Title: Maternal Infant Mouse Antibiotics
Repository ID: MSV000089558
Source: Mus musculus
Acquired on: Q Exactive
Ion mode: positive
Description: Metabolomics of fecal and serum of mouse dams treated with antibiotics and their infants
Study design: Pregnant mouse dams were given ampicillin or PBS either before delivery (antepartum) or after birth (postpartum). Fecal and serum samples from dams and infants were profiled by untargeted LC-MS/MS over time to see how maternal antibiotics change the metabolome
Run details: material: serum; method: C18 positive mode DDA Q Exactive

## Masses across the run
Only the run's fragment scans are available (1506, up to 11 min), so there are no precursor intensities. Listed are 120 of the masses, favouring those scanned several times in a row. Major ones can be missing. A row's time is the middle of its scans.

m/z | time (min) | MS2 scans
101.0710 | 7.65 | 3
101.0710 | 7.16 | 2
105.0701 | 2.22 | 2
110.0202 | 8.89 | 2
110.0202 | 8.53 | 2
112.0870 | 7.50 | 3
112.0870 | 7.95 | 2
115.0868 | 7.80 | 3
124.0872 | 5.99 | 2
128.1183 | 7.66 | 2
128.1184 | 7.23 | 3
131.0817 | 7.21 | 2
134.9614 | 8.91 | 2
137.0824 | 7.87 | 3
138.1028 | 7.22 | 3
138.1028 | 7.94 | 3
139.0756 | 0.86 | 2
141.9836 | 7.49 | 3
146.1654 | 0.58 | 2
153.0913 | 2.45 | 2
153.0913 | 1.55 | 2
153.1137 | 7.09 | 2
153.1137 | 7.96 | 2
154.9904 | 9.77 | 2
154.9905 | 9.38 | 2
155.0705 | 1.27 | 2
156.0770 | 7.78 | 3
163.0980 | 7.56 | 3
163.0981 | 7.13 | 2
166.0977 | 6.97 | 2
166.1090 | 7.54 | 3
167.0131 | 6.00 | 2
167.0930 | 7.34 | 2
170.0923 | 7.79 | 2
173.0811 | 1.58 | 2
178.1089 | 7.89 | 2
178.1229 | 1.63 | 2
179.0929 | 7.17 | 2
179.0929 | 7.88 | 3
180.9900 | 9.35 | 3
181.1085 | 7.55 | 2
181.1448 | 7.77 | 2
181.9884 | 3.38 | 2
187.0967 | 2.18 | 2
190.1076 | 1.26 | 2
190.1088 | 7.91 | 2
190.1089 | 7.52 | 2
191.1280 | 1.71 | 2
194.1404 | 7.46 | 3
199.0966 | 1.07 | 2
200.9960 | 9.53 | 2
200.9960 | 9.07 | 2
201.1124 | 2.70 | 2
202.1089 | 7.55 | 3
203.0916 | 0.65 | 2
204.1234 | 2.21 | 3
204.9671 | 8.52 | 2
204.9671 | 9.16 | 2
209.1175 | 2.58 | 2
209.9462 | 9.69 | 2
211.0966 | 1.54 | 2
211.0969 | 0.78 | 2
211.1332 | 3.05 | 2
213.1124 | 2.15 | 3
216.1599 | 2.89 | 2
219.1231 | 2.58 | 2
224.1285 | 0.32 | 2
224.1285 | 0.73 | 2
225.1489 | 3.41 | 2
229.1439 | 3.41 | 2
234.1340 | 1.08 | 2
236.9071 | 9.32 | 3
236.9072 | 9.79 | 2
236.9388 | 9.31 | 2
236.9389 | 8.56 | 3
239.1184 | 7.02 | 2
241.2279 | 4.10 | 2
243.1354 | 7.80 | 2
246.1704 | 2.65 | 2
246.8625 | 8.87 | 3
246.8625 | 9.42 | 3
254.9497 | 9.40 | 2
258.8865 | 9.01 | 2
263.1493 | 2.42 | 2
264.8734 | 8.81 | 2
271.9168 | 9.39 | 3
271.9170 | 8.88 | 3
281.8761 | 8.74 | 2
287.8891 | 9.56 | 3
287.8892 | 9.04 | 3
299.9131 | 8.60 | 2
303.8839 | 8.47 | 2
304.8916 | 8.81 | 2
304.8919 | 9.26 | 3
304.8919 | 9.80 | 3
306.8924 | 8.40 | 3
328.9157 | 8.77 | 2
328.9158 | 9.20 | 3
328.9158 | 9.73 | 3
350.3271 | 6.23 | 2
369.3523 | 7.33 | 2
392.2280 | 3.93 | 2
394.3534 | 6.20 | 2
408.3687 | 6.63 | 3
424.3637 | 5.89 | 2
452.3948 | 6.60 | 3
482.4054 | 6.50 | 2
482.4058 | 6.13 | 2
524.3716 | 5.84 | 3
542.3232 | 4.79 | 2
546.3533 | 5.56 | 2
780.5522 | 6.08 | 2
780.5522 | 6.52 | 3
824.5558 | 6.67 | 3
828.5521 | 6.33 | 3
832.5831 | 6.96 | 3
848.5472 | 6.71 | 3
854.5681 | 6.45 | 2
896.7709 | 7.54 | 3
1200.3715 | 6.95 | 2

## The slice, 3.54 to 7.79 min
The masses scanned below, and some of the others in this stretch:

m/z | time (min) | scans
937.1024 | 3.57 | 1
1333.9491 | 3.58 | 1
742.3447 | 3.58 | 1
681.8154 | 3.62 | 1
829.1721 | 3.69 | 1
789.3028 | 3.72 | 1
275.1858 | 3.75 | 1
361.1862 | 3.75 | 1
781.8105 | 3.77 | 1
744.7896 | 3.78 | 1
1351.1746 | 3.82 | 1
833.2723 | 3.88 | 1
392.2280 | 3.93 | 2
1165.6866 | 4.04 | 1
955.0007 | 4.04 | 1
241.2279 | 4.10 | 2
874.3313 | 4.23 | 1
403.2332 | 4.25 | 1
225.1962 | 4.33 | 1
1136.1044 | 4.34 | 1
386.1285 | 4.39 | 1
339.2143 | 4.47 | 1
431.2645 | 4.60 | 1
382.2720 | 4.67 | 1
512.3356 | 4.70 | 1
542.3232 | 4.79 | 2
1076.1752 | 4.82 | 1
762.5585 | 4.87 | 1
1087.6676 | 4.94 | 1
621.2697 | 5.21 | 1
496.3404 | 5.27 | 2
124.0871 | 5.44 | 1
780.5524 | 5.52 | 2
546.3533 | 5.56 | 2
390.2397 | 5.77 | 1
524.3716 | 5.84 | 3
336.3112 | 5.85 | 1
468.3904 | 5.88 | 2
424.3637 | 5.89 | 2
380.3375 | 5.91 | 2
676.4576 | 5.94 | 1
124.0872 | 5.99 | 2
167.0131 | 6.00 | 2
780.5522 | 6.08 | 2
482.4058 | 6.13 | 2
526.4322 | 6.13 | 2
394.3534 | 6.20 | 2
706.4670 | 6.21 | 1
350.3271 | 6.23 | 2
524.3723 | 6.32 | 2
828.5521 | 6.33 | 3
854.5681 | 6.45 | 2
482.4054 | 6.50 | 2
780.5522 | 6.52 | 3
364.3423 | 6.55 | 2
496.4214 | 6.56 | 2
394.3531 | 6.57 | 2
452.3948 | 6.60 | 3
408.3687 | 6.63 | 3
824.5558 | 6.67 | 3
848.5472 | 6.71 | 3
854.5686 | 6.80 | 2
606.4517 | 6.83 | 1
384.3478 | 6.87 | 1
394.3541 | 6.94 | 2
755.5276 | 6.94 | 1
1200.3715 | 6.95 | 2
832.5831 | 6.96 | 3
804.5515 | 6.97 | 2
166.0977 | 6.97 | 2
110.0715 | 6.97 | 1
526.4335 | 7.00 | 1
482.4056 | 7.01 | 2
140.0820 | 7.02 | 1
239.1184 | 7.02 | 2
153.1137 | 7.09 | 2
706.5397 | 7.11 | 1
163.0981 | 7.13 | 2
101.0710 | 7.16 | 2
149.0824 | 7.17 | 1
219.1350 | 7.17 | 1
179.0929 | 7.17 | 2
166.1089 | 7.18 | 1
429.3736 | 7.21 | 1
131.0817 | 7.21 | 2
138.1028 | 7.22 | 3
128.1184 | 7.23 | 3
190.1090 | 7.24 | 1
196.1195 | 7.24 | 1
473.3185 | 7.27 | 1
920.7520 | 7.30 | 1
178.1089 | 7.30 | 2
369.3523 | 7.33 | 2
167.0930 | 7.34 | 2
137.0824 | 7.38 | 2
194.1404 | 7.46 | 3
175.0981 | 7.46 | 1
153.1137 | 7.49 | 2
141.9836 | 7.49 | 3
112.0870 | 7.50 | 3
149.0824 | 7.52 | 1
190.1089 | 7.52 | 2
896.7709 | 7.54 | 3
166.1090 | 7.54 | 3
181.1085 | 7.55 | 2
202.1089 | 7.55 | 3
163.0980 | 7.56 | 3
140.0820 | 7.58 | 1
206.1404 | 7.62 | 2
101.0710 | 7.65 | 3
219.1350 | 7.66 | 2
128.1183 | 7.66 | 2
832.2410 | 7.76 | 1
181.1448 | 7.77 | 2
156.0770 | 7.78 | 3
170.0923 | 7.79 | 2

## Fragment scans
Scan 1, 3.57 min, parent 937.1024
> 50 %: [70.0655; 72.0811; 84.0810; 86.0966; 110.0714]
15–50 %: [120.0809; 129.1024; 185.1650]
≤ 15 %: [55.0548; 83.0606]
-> Low-mass fragments fit 129.1024 C6H13N2O+, 120.0809 C8H10N+, 110.0714 C5H8N3+, 86.0966 C5H12N+, 84.0810 C5H10N+, 83.0606 C4H7N2+, 72.0811 C4H10N+, 70.0655 C4H8N+, 55.0548 C4H7+. Possible markers: 120.0809 (phenylalanine immonium), 110.0714 (histidine immonium), 86.0966 (leucine or isoleucine immonium).

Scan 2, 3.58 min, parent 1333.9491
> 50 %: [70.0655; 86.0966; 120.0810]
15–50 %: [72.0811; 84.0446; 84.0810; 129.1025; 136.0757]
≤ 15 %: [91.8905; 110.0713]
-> Low-mass fragments fit 136.0757 C8H10NO+, 129.1025 C6H13N2O+, 120.0810 C8H10N+, 110.0713 C5H8N3+, 86.0966 C5H12N+, 84.0810 C5H10N+, 84.0446 C4H6NO+, 72.0811 C4H10N+, 70.0655 C4H8N+. Possible markers: 136.0757 (tyrosine immonium), 120.0810 (phenylalanine immonium), 86.0966 (leucine or isoleucine immonium).

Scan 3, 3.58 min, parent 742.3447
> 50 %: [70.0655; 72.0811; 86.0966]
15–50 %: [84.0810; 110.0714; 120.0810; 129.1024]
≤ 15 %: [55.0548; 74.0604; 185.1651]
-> Low-mass fragments fit 129.1024 C6H13N2O+, 120.0810 C8H10N+, 110.0714 C5H8N3+, 86.0966 C5H12N+, 84.0810 C5H10N+, 74.0604 C3H8NO+, 72.0811 C4H10N+, 70.0655 C4H8N+, 55.0548 C4H7+. Possible markers: 120.0810 (phenylalanine immonium), 110.0714 (histidine immonium), 86.0966 (leucine or isoleucine immonium).

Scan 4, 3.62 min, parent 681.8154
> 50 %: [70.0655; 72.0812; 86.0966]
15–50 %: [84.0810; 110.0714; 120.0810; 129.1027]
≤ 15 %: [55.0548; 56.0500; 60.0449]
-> Low-mass fragments fit 129.1027 C6H13N2O+, 120.0810 C8H10N+, 110.0714 C5H8N3+, 86.0966 C5H12N+, 84.0810 C5H10N+, 72.0812 C4H10N+, 70.0655 C4H8N+, 60.0449 C2H6NO+, 56.0500 C3H6N+, 55.0548 C4H7+. Possible markers: 120.0810 (phenylalanine immonium), 110.0714 (histidine immonium), 86.0966 (leucine or isoleucine immonium).

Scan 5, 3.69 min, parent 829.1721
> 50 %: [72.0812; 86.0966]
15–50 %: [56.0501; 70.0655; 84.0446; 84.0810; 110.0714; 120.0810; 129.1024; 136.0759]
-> Low-mass fragments fit 136.0759 C8H10NO+, 129.1024 C6H13N2O+, 120.0810 C8H10N+, 110.0714 C5H8N3+, 86.0966 C5H12N+, 84.0810 C5H10N+, 84.0446 C4H6NO+, 72.0812 C4H10N+, 70.0655 C4H8N+, 56.0501 C3H6N+. Possible markers: 136.0759 (tyrosine immonium), 120.0810 (phenylalanine immonium), 110.0714 (histidine immonium).

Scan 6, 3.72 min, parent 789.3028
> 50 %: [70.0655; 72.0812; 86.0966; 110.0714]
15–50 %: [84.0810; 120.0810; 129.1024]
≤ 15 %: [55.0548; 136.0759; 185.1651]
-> Low-mass fragments fit 136.0759 C8H10NO+, 129.1024 C6H13N2O+, 120.0810 C8H10N+, 110.0714 C5H8N3+, 86.0966 C5H12N+, 84.0810 C5H10N+, 72.0812 C4H10N+, 70.0655 C4H8N+, 55.0548 C4H7+. Possible markers: 120.0810 (phenylalanine immonium), 110.0714 (histidine immonium), 86.0966 (leucine or isoleucine immonium).

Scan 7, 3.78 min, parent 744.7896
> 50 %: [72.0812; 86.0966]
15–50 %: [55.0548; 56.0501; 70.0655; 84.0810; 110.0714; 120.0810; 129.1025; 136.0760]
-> Low-mass fragments fit 136.0760 C8H10NO+, 129.1025 C6H13N2O+, 120.0810 C8H10N+, 110.0714 C5H8N3+, 86.0966 C5H12N+, 84.0810 C5H10N+, 72.0812 C4H10N+, 70.0655 C4H8N+, 56.0501 C3H6N+, 55.0548 C4H7+. Possible markers: 136.0760 (tyrosine immonium), 120.0810 (phenylalanine immonium), 110.0714 (histidine immonium).

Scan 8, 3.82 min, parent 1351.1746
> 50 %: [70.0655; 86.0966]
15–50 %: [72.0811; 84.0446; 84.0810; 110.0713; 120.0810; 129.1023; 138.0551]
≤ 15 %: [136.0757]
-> Low-mass fragments fit 138.0551 C7H8NO2+, 136.0757 C8H10NO+, 129.1023 C6H13N2O+, 120.0810 C8H10N+, 110.0713 C5H8N3+, 86.0966 C5H12N+, 84.0810 C5H10N+, 84.0446 C4H6NO+, 72.0811 C4H10N+, 70.0655 C4H8N+. Possible markers: 120.0810 (phenylalanine immonium), 110.0713 (histidine immonium), 86.0966 (leucine or isoleucine immonium).

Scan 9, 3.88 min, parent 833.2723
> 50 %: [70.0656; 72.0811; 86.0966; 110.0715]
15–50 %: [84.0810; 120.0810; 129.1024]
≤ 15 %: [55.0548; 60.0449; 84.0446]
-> Low-mass fragments fit 129.1024 C6H13N2O+, 120.0810 C8H10N+, 110.0715 C5H8N3+, 86.0966 C5H12N+, 84.0810 C5H10N+, 84.0446 C4H6NO+, 72.0811 C4H10N+, 70.0656 C4H8N+, 60.0449 C2H6NO+, 55.0548 C4H7+. Possible markers: 120.0810 (phenylalanine immonium), 110.0715 (histidine immonium), 84.0810 (lysine or pipecolate immonium).

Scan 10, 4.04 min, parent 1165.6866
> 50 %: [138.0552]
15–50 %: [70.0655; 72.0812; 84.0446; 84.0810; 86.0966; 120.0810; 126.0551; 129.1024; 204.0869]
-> Low-mass fragments fit 138.0552 C7H8NO2+, 129.1024 C6H13N2O+, 126.0551 C6H8NO2+, 120.0810 C8H10N+, 86.0966 C5H12N+, 84.0810 C5H10N+, 84.0446 C4H6NO+, 72.0812 C4H10N+, 70.0655 C4H8N+. Possible markers: 120.0810 (phenylalanine immonium), 86.0966 (leucine or isoleucine immonium), 84.0810 (lysine or pipecolate immonium).

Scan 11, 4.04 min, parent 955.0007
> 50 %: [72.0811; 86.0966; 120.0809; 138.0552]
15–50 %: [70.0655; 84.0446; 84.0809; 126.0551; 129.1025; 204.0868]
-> Low-mass fragments fit 138.0552 C7H8NO2+, 129.1025 C6H13N2O+, 126.0551 C6H8NO2+, 120.0809 C8H10N+, 86.0966 C5H12N+, 84.0809 C5H10N+, 84.0446 C4H6NO+, 72.0811 C4H10N+, 70.0655 C4H8N+. Possible markers: 120.0809 (phenylalanine immonium), 86.0966 (leucine or isoleucine immonium), 84.0809 (lysine or pipecolate immonium).

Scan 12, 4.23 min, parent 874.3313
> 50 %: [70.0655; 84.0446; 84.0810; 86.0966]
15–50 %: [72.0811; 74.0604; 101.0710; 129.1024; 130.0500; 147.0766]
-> Low-mass fragments fit 147.0766 C5H11N2O3+, 130.0500 C5H8NO3+, 129.1024 C6H13N2O+, 101.0710 C4H9N2O+, 86.0966 C5H12N+, 84.0810 C5H10N+, 84.0446 C4H6NO+, 74.0604 C3H8NO+, 72.0811 C4H10N+, 70.0655 C4H8N+. Possible markers: 86.0966 (leucine or isoleucine immonium), 84.0810 (lysine or pipecolate immonium), 84.0446 (glutamate or glutamine fragment).

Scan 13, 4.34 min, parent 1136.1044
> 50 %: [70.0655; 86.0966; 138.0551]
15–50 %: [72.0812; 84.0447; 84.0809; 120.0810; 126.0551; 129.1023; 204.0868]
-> Low-mass fragments fit 138.0551 C7H8NO2+, 129.1023 C6H13N2O+, 126.0551 C6H8NO2+, 120.0810 C8H10N+, 86.0966 C5H12N+, 84.0809 C5H10N+, 84.0447 C4H6NO+, 72.0812 C4H10N+, 70.0655 C4H8N+. Possible markers: 120.0810 (phenylalanine immonium), 86.0966 (leucine or isoleucine immonium), 84.0809 (lysine or pipecolate immonium).

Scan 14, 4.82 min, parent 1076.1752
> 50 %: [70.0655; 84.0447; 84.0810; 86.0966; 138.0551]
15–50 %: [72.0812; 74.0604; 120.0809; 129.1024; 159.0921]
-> Low-mass fragments fit 159.0921 C10H11N2+, 138.0551 C7H8NO2+, 129.1024 C6H13N2O+, 120.0809 C8H10N+, 86.0966 C5H12N+, 84.0810 C5H10N+, 84.0447 C4H6NO+, 74.0604 C3H8NO+, 72.0812 C4H10N+, 70.0655 C4H8N+. Possible markers: 159.0921 (tryptophan immonium), 120.0809 (phenylalanine immonium), 86.0966 (leucine or isoleucine immonium).

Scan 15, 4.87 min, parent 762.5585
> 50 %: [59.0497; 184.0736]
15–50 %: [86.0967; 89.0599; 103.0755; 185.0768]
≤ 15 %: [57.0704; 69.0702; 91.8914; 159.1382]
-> Low-mass fragments fit 159.1382 C9H19O2+, 103.0755 C5H11O2+, 89.0599 C4H9O2+, 86.0967 C5H12N+, 69.0702 C5H9+, 59.0497 C3H7O+, 57.0704 C4H9+. Possible markers: 89.0599 (polyethylene glycol unit).

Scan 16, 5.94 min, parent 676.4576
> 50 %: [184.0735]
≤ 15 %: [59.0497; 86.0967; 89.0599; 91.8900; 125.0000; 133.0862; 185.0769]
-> C35H67NO9P+; most likely C35H66NO9P as [M+H]+. No structure assigned. Estimated probability 0.76.
Peak assignments: 184.0735: C5H15NO4P+; 125.0000: C2H6O4P+; 86.0967: C5H12N+; 59.0497: C3H7O+

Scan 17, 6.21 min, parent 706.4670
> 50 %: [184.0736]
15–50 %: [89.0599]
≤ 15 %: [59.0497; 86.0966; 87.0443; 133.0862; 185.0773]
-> Ion formula C36H69NO10P+; adduct and structure open. Estimated probability 0.98. Likely class: Glycerophospholipids.
Peak assignments: 184.0736: C5H15NO4P+; 86.0966: C5H12N+; 59.0497: C3H7O+

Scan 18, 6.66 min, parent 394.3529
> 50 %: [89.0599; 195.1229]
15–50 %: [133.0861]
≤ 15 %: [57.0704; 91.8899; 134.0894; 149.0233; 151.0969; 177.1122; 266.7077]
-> C21H48NO5+; most likely C21H44O5 as [M+NH4]+. No structure assigned. Estimated probability 0.96.
Peak assignments: 195.1229: C8H19O5+ (C13H29N lost); 151.0969: C6H15O4+; 57.0704: C4H9+
Structure candidates for C21H44O5 [M+NH4]+, most likely first: 2-[2-[2-(2-tridecoxyethoxy)ethoxy]ethoxy]ethanol, CCCCCCCCCCCCCOCCOCCOCCOCCO (13%); 2-[2-[2-(2-tridecan-7-yloxyethoxy)ethoxy]ethoxy]ethanol, CCCCCCC(CCCCCC)OCCOCCOCCOCCO (6%); CCCCCCCCCCCC(C)OCCOCCOCCOCCO (in silico) (4%); something else (77%)

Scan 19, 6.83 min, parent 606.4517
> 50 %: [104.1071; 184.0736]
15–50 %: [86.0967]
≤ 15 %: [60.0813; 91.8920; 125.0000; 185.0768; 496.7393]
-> [M+H]+ of LPC 24:1, C32H64NO7P (rule-based lipid annotation).
Peak assignments: 184.0736: C5H15NO4P+; 125.0000: C2H6O4P+; 104.1071: C5H14NO+; 86.0967: C5H12N+; 60.0813: C3H10N+

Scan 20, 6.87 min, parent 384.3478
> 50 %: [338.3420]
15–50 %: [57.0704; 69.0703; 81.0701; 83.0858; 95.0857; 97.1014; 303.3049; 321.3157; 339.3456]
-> C23H46NO3+; most likely C23H45NO3 as [M+H]+. No structure assigned. Estimated probability 0.98.
Peak assignments: 338.3420: C22H44NO+ (CH2O2 lost); 321.3157: C22H41O+ (CH5NO2 lost); 303.3049: C22H39+; 97.1014: C7H13+; 95.0857: C7H11+; 83.0858: C6H11+; 81.0701: C6H9+; 69.0703: C5H9+; 57.0704: C4H9+

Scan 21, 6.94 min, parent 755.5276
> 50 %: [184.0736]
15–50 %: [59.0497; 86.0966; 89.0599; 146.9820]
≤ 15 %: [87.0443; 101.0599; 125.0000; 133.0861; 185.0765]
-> Low-mass fragments fit 133.0861 C6H13O3+, 89.0599 C4H9O2+, 87.0443 C4H7O2+, 86.0966 C5H12N+, 59.0497 C3H7O+. Possible markers: 89.0599 (polyethylene glycol unit).

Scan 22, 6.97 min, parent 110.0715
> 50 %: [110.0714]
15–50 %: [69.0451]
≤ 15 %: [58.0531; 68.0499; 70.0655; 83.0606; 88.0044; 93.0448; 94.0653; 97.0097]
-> Ion formula C5H8N3+; adduct and structure open. Estimated probability 1.00.
Peak assignments: 110.0714: C5H8N3+ precursor; 93.0448: C5H5N2+ (NH3 lost); 83.0606: C4H7N2+ (HCN lost); 70.0655: C4H8N+ (CN2 lost); 69.0451: C3H5N2+ (C2H3N lost); 68.0499: C4H6N+ (CH2N2 lost)

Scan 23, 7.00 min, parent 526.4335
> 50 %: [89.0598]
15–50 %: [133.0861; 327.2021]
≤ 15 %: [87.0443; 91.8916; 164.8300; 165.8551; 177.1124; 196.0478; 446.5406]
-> C27H60NO8+; most likely C27H56O8 as [M+NH4]+. No structure assigned. Estimated probability 0.94. Likely class: Organooxygen compounds.
Peak assignments: 327.2021: C14H31O8+ (C13H29N lost); 87.0443: C4H7O2+
Structure candidates for C27H56O8 [M+NH4]+, most likely first: CCCCCCCCCCCCCOCCOCCOCCOCCOCCOCCOCCO (19%); CCCCCCCCCCCC(C)OCCOCCOCCOCCOCCOCCOCCO (in silico) (10%); something else (71%)

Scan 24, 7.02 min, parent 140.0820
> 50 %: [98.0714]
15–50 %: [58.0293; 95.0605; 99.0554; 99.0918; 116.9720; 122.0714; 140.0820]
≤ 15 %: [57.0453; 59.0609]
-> Ion formula C6H10N3O+; adduct and structure open. Estimated probability 0.99.
Peak assignments: 140.0820: C6H10N3O+ precursor; 122.0714: C6H8N3+ (H2O lost); 99.0554: C4H7N2O+ (C2H3N lost); 98.0714: C4H8N3+ (C2H2O lost); 95.0605: C5H7N2+ (CH3NO lost); 59.0609: C2H7N2+ (C4H3NO lost); 58.0293: C2H4NO+ (C4H6N2 lost); 57.0453: C2H5N2+ (C4H5NO lost)

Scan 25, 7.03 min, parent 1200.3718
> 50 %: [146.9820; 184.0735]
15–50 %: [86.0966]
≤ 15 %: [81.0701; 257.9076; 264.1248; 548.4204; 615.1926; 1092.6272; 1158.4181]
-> Low-mass fragments fit 86.0966 C5H12N+, 81.0701 C6H9+.

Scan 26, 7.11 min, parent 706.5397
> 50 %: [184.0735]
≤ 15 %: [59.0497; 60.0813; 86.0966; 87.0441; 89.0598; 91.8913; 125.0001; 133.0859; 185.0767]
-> phosphatidylcholine; PC 30:0; C38H76NO8P; [M+H]+.
Peak assignments: 184.0735: C5H15NO4P+; 125.0001: C2H6O4P+; 87.0441: C4H7O2+; 86.0966: C5H12N+; 60.0813: C3H10N+; 59.0497: C3H7O+

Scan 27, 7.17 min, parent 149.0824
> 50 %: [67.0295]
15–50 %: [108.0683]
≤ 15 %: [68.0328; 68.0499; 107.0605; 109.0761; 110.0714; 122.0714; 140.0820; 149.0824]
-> Ion formula C7H9N4+; adduct and structure open. Estimated probability 1.00.
Peak assignments: 149.0824: C7H9N4+ precursor; 122.0714: C6H8N3+ (HCN lost); 109.0761: C6H9N2+ (CN2 lost); 108.0683: C6H8N2+•; 107.0605: C6H7N2+ (CH2N2 lost); 68.0499: C4H6N+ (C3H3N3 lost); 67.0295: C3H3N2+ (C4H6N2 lost)

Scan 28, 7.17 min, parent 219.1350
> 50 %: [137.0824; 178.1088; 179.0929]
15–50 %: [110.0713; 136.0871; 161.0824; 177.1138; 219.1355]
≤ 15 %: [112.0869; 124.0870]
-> Ion formula C10H15N6+; adduct and structure open. Estimated probability 0.97.
Peak assignments: 219.1355: C10H15N6+ precursor; 178.1088: C8H12N5+ (C2H3N lost); 161.0824: C8H9N4+ (C2H6N2 lost); 137.0824: C6H9N4+ (C4H6N2 lost); 136.0871: C7H10N3+ (C3H5N3 lost); 124.0870: C6H10N3+ (C4H5N3 lost); 112.0869: C5H10N3+ (C5H5N3 lost); 110.0713: C5H8N3+ (C5H7N3 lost)

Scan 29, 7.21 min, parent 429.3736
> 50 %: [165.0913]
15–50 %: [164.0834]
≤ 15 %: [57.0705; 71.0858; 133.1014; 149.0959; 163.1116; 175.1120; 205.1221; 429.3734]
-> Ion formula C29H49O2+; adduct and structure open. Estimated probability 0.98. Likely class: Prenol lipids.
Peak assignments: 429.3734: C29H49O2+ precursor; 205.1221: C13H17O2+; 175.1120: C12H15O+; 165.0913: C10H13O2+; 164.0834: C10H12O2+•; 163.1116: C11H15O+; 149.0959: C10H13O+; 133.1014: C10H13+; 71.0858: C5H11+; 57.0705: C4H9+

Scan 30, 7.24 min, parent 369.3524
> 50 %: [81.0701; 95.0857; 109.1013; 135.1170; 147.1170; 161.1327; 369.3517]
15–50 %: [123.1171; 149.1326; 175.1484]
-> Ion formula C27H45+; adduct and structure open. Estimated probability 1.00. Likely class: Steroids and steroid derivatives.
Peak assignments: 369.3517: C27H45+ precursor; 175.1484: C13H19+ (C14H26 lost); 161.1327: C12H17+; 149.1326: C11H17+; 147.1170: C11H15+; 135.1170: C10H15+; 123.1171: C9H15+; 109.1013: C8H13+; 95.0857: C7H11+; 81.0701: C6H9+

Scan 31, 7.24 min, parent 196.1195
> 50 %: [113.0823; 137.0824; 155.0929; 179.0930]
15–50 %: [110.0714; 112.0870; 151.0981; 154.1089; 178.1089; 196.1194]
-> Ion formula C8H14N5O+; adduct and structure open. Estimated probability 0.98.
Peak assignments: 196.1194: C8H14N5O+ precursor; 179.0930: C8H11N4O+ (NH3 lost); 178.1089: C8H12N5+ (H2O lost); 155.0929: C6H11N4O+ (C2H3N lost); 154.1089: C6H12N5+ (C2H2O lost); 151.0981: C7H11N4+ (CH3NO lost); 137.0824: C6H9N4+ (C2H5NO lost); 113.0823: C4H9N4+ (C4H5NO lost); 112.0870: C5H10N3+ (C3H4N2O lost); 110.0714: C5H8N3+ (C3H6N2O lost)

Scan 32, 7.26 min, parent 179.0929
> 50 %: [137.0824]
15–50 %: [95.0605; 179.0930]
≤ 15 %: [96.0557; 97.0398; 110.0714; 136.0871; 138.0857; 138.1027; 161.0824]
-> Ion formula C8H11N4O+; adduct and structure open. Estimated probability 0.96.
Peak assignments: 179.0930: C8H11N4O+ precursor; 161.0824: C8H9N4+ (H2O lost); 137.0824: C6H9N4+ (C2H2O lost); 136.0871: C7H10N3+ (HNCO lost); 110.0714: C5H8N3+ (C3H3NO lost); 97.0398: C4H5N2O+ (C4H6N2 lost); 96.0557: C4H6N3+ (C4H5NO lost); 95.0605: C5H7N2+ (C3H4N2O lost)

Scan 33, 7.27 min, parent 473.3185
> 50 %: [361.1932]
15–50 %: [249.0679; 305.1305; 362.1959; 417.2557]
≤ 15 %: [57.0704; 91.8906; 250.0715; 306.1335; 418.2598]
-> C29H46O3P+; most likely C29H45O3P as [M+H]+. No structure assigned. Estimated probability 0.93. Likely class: Benzene and substituted derivatives.
Peak assignments: 417.2557: C25H38O3P+ (C4H8 lost); 361.1932: C21H30O3P+ (C8H16 lost); 305.1305: C17H22O3P+ (C12H24 lost); 249.0679: C13H14O3P+; 57.0704: C4H9+
Structure candidates for C29H45O3P [M+H]+, most likely first: CC(C)(C)c1ccc(OP(C)(=O)Oc2ccc(C(C)(C)C)cc2C(C)(C)C)c(C(C)(C)C)c1 (25%); bis(2,4-ditert-butylphenyl) methyl phosphite, COP(Oc1ccc(C(C)(C)C)cc1C(C)(C)C)Oc1ccc(C(C)(C)C)cc1C(C)(C)C (14%); Cc1cc(C(C)(C)C)c(OP(O)Oc2ccc(C(C)(C)C)cc2C(C)(C)C)c(C(C)(C)C)c1 (11%); something else (50%)

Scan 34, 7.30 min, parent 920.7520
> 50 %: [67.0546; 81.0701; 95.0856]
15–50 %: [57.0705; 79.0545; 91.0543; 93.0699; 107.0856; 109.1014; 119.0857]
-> Low-mass fragments fit 119.0857 C9H11+, 109.1014 C8H13+, 107.0856 C8H11+, 95.0856 C7H11+, 93.0699 C7H9+, 91.0543 C7H7+, 81.0701 C6H9+, 79.0545 C6H7+, 67.0546 C5H7+, 57.0705 C4H9+. Possible markers: 91.0543 (benzyl or tropylium).

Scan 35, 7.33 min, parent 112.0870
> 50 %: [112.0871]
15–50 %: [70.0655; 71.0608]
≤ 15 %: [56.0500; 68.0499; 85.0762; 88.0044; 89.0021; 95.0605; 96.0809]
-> Ion formula C5H10N3+; adduct and structure open. Estimated probability 1.00.
Peak assignments: 112.0871: C5H10N3+ precursor; 95.0605: C5H7N2+ (NH3 lost); 85.0762: C4H9N2+ (HCN lost); 71.0608: C3H7N2+ (C2H3N lost); 70.0655: C4H8N+ (CH2N2 lost); 68.0499: C4H6N+ (CH4N2 lost); 56.0500: C3H6N+ (C2H4N2 lost)

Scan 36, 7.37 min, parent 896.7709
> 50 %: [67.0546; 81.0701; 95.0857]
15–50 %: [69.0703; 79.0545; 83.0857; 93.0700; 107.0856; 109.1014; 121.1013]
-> Best ion formula, uncertain: C57H102NO6+.
Peak assignments: 121.1013: C9H13+; 109.1014: C8H13+; 107.0856: C8H11+; 95.0857: C7H11+; 93.0700: C7H9+; 83.0857: C6H11+; 81.0701: C6H9+; 79.0545: C6H7+; 69.0703: C5H9+; 67.0546: C5H7+

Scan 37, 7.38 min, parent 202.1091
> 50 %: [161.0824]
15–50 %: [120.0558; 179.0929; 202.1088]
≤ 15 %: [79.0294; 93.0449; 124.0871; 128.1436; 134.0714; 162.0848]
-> Ion formula C10H12N5+; adduct and structure open. Estimated probability 0.99.
Peak assignments: 202.1088: C10H12N5+ precursor; 161.0824: C8H9N4+ (C2H3N lost); 134.0714: C7H8N3+ (C3H4N2 lost); 124.0871: C6H10N3+ (C4H2N2 lost); 120.0558: C6H6N3+ (C4H6N2 lost); 93.0449: C5H5N2+ (C5H7N3 lost); 79.0294: C4H3N2+ (C6H9N3 lost)

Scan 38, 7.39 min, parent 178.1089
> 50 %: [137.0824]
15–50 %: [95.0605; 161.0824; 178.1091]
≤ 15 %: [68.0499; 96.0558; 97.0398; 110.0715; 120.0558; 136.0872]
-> Ion formula C8H12N5+; adduct and structure open. Estimated probability 1.00.
Peak assignments: 178.1091: C8H12N5+ precursor; 161.0824: C8H9N4+ (NH3 lost); 137.0824: C6H9N4+ (C2H3N lost); 136.0872: C7H10N3+ (CH2N2 lost); 120.0558: C6H6N3+ (C2H6N2 lost); 110.0715: C5H8N3+ (C3H4N2 lost); 96.0558: C4H6N3+ (C4H6N2 lost); 95.0605: C5H7N2+ (C3H5N3 lost); 68.0499: C4H6N+ (C4H6N4 lost)

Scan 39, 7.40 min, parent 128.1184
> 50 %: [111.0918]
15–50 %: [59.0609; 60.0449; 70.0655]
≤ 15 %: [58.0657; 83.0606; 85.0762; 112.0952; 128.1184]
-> Ion formula C6H14N3+; adduct and structure open. Estimated probability 1.00.
Peak assignments: 128.1184: C6H14N3+ precursor; 111.0918: C6H11N2+ (NH3 lost); 85.0762: C4H9N2+ (C2H5N lost); 83.0606: C4H7N2+ (C2H7N lost); 70.0655: C4H8N+ (C2H6N2 lost); 59.0609: C2H7N2+ (C4H7N lost)
Structure candidates for C6H13N3 [M+H]+, most likely first: 2-(2-methyl-4,5-dihydroimidazol-1-yl)ethanamine, CC1=NCCN1CCN (10%); something else (90%)

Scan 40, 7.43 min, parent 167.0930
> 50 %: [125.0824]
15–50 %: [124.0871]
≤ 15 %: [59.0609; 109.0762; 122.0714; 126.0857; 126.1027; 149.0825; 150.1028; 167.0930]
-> C7H11N4O+; most likely C7H10N4O as [M+H]+. No structure assigned. Estimated probability 0.94. Likely class: Organonitrogen compounds.
Peak assignments: 167.0930: C7H11N4O+ precursor; 149.0825: C7H9N4+ (H2O lost); 125.0824: C5H9N4+ (C2H2O lost); 124.0871: C6H10N3+ (HNCO lost); 122.0714: C6H8N3+ (CH3NO lost); 109.0762: C6H9N2+ (CH2N2O lost); 59.0609: C2H7N2+ (C5H4N2O lost)
Structure candidates for C7H10N4O [M+H]+, most likely first: CC(=O)Nc1nc(C)nc(C)n1 (in silico) (6%); CC(=O)Nc1nnc(C)c(C)n1 (in silico) (5%); N-[6-(methylamino)pyrimidin-4-yl]acetamide, CNc1cc(NC(C)=O)ncn1 (4%); something else (85%)

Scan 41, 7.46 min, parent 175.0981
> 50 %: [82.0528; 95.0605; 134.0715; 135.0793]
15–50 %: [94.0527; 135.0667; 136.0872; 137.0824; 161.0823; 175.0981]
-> Ion formula C9H11N4+; adduct and structure open. Estimated probability 1.00.
Peak assignments: 175.0981: C9H11N4+ precursor; 161.0823: C8H9N4+ (CH2 lost); 137.0824: C6H9N4+ (C3H2 lost); 136.0872: C7H10N3+ (C2HN lost); 135.0793: C7H9N3+•; 135.0667: C6H7N4+ (C3H4 lost); 134.0715: C7H8N3+ (C2H3N lost); 95.0605: C5H7N2+ (C4H4N2 lost); 94.0527: C5H6N2+•

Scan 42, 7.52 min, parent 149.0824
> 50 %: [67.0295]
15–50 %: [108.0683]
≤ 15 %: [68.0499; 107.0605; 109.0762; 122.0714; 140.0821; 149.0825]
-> Ion formula C7H9N4+; adduct and structure open. Estimated probability 1.00.
Peak assignments: 149.0825: C7H9N4+ precursor; 122.0714: C6H8N3+ (HCN lost); 108.0683: C6H8N2+•; 107.0605: C6H7N2+ (CH2N2 lost); 67.0295: C3H3N2+ (C4H6N2 lost)

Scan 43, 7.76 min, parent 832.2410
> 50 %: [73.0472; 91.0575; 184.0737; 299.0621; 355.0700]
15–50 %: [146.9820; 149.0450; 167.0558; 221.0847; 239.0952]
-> Low-mass fragments fit 149.0450 C5H9O5+.

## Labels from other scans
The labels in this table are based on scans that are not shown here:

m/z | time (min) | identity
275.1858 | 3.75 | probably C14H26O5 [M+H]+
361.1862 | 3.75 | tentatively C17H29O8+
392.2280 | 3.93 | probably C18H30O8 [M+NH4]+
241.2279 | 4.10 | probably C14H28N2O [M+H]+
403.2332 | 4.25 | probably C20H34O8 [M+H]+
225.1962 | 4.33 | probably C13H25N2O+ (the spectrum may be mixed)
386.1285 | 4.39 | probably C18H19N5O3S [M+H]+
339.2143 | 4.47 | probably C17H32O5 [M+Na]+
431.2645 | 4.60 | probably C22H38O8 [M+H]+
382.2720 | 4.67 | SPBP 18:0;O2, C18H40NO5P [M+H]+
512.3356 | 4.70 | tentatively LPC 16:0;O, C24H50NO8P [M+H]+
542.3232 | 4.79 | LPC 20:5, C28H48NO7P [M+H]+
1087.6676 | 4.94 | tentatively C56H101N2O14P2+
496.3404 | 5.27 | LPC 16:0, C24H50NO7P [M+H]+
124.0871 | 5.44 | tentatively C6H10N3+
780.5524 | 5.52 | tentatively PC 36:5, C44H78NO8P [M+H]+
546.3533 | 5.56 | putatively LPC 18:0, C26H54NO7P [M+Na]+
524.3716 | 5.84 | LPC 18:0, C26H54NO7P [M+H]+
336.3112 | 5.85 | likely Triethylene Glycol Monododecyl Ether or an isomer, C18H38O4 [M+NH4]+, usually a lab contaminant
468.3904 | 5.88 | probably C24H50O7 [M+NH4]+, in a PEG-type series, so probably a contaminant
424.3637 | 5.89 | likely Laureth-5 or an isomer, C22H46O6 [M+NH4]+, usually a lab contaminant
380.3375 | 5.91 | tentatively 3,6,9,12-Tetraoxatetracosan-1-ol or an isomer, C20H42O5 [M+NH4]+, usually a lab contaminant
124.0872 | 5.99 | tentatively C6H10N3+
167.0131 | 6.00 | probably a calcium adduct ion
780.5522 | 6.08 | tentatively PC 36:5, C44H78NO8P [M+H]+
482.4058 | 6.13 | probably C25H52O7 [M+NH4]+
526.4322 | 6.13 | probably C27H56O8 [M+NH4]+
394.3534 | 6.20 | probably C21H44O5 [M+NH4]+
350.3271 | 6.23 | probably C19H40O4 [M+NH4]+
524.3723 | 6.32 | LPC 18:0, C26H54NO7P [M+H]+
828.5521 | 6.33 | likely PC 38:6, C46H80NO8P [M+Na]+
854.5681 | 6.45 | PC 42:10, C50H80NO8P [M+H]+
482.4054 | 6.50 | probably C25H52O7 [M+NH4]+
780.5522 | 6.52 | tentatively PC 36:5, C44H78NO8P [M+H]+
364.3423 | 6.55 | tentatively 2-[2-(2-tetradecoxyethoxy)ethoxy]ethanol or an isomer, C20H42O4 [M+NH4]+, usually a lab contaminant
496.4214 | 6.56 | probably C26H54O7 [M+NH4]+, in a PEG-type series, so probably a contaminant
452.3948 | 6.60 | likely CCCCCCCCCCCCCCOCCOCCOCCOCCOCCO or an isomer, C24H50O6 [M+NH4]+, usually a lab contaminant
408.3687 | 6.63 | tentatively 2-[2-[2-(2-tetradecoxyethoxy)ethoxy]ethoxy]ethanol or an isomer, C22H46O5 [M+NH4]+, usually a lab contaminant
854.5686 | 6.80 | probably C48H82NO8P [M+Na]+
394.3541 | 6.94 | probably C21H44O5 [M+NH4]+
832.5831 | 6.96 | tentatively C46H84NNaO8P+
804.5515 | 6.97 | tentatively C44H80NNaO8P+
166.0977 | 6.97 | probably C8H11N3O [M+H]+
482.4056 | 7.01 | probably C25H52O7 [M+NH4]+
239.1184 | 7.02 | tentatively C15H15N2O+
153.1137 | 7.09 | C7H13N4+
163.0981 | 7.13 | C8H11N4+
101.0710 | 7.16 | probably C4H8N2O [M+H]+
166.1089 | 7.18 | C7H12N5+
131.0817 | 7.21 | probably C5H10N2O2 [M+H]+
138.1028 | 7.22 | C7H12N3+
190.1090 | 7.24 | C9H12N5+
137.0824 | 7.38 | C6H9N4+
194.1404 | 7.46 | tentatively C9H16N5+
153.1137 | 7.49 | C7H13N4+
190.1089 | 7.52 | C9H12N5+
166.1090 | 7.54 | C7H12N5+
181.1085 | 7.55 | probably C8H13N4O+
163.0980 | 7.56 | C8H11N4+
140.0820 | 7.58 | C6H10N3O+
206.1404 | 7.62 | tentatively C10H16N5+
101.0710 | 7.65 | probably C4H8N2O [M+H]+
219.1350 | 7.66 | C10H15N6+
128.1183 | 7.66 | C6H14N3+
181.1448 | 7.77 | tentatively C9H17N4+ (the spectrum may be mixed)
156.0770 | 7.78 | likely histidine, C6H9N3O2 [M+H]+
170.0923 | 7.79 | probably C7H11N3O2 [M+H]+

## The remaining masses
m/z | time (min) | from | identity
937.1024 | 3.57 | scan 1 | no label
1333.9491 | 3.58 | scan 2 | no label
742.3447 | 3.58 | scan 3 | no label
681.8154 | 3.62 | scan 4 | no label
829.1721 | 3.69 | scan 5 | no label
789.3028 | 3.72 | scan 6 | no label
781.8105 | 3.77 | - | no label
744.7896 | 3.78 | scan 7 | no label
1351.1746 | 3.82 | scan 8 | no label
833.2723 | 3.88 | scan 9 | no label
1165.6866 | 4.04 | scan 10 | no label
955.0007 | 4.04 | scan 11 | no label
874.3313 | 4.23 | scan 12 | no label
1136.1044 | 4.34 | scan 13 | no label
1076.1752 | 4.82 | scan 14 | no label
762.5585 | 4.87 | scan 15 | no label
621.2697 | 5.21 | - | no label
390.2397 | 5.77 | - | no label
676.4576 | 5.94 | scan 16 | probably C35H66NO9P [M+H]+
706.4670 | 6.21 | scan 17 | C36H69NO10P+
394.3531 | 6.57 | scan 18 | probably C21H44O5 [M+NH4]+
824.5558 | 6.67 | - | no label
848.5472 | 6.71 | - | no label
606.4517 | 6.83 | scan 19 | LPC 24:1, C32H64NO7P [M+H]+
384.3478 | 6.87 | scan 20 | probably C23H45NO3 [M+H]+
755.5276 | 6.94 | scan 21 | no label
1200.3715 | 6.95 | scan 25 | no label
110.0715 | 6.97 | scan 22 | C5H8N3+
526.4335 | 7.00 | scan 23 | probably C27H56O8 [M+NH4]+
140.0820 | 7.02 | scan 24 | C6H10N3O+
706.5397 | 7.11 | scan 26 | PC 30:0, C38H76NO8P [M+H]+
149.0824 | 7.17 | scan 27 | C7H9N4+
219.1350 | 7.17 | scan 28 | C10H15N6+
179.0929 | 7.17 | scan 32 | C8H11N4O+
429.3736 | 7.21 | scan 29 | C29H49O2+
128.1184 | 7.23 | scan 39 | C6H14N3+
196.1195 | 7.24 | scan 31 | C8H14N5O+
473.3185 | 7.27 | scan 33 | probably C29H45O3P [M+H]+
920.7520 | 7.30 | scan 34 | no label
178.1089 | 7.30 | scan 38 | C8H12N5+
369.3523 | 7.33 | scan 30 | C27H45+
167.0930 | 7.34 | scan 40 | probably C7H10N4O [M+H]+
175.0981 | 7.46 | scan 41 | C9H11N4+
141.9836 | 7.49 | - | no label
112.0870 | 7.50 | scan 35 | C5H10N3+
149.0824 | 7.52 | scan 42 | C7H9N4+
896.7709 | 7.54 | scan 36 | tentatively C57H102NO6+
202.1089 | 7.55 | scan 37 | C10H12N5+
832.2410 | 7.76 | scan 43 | no label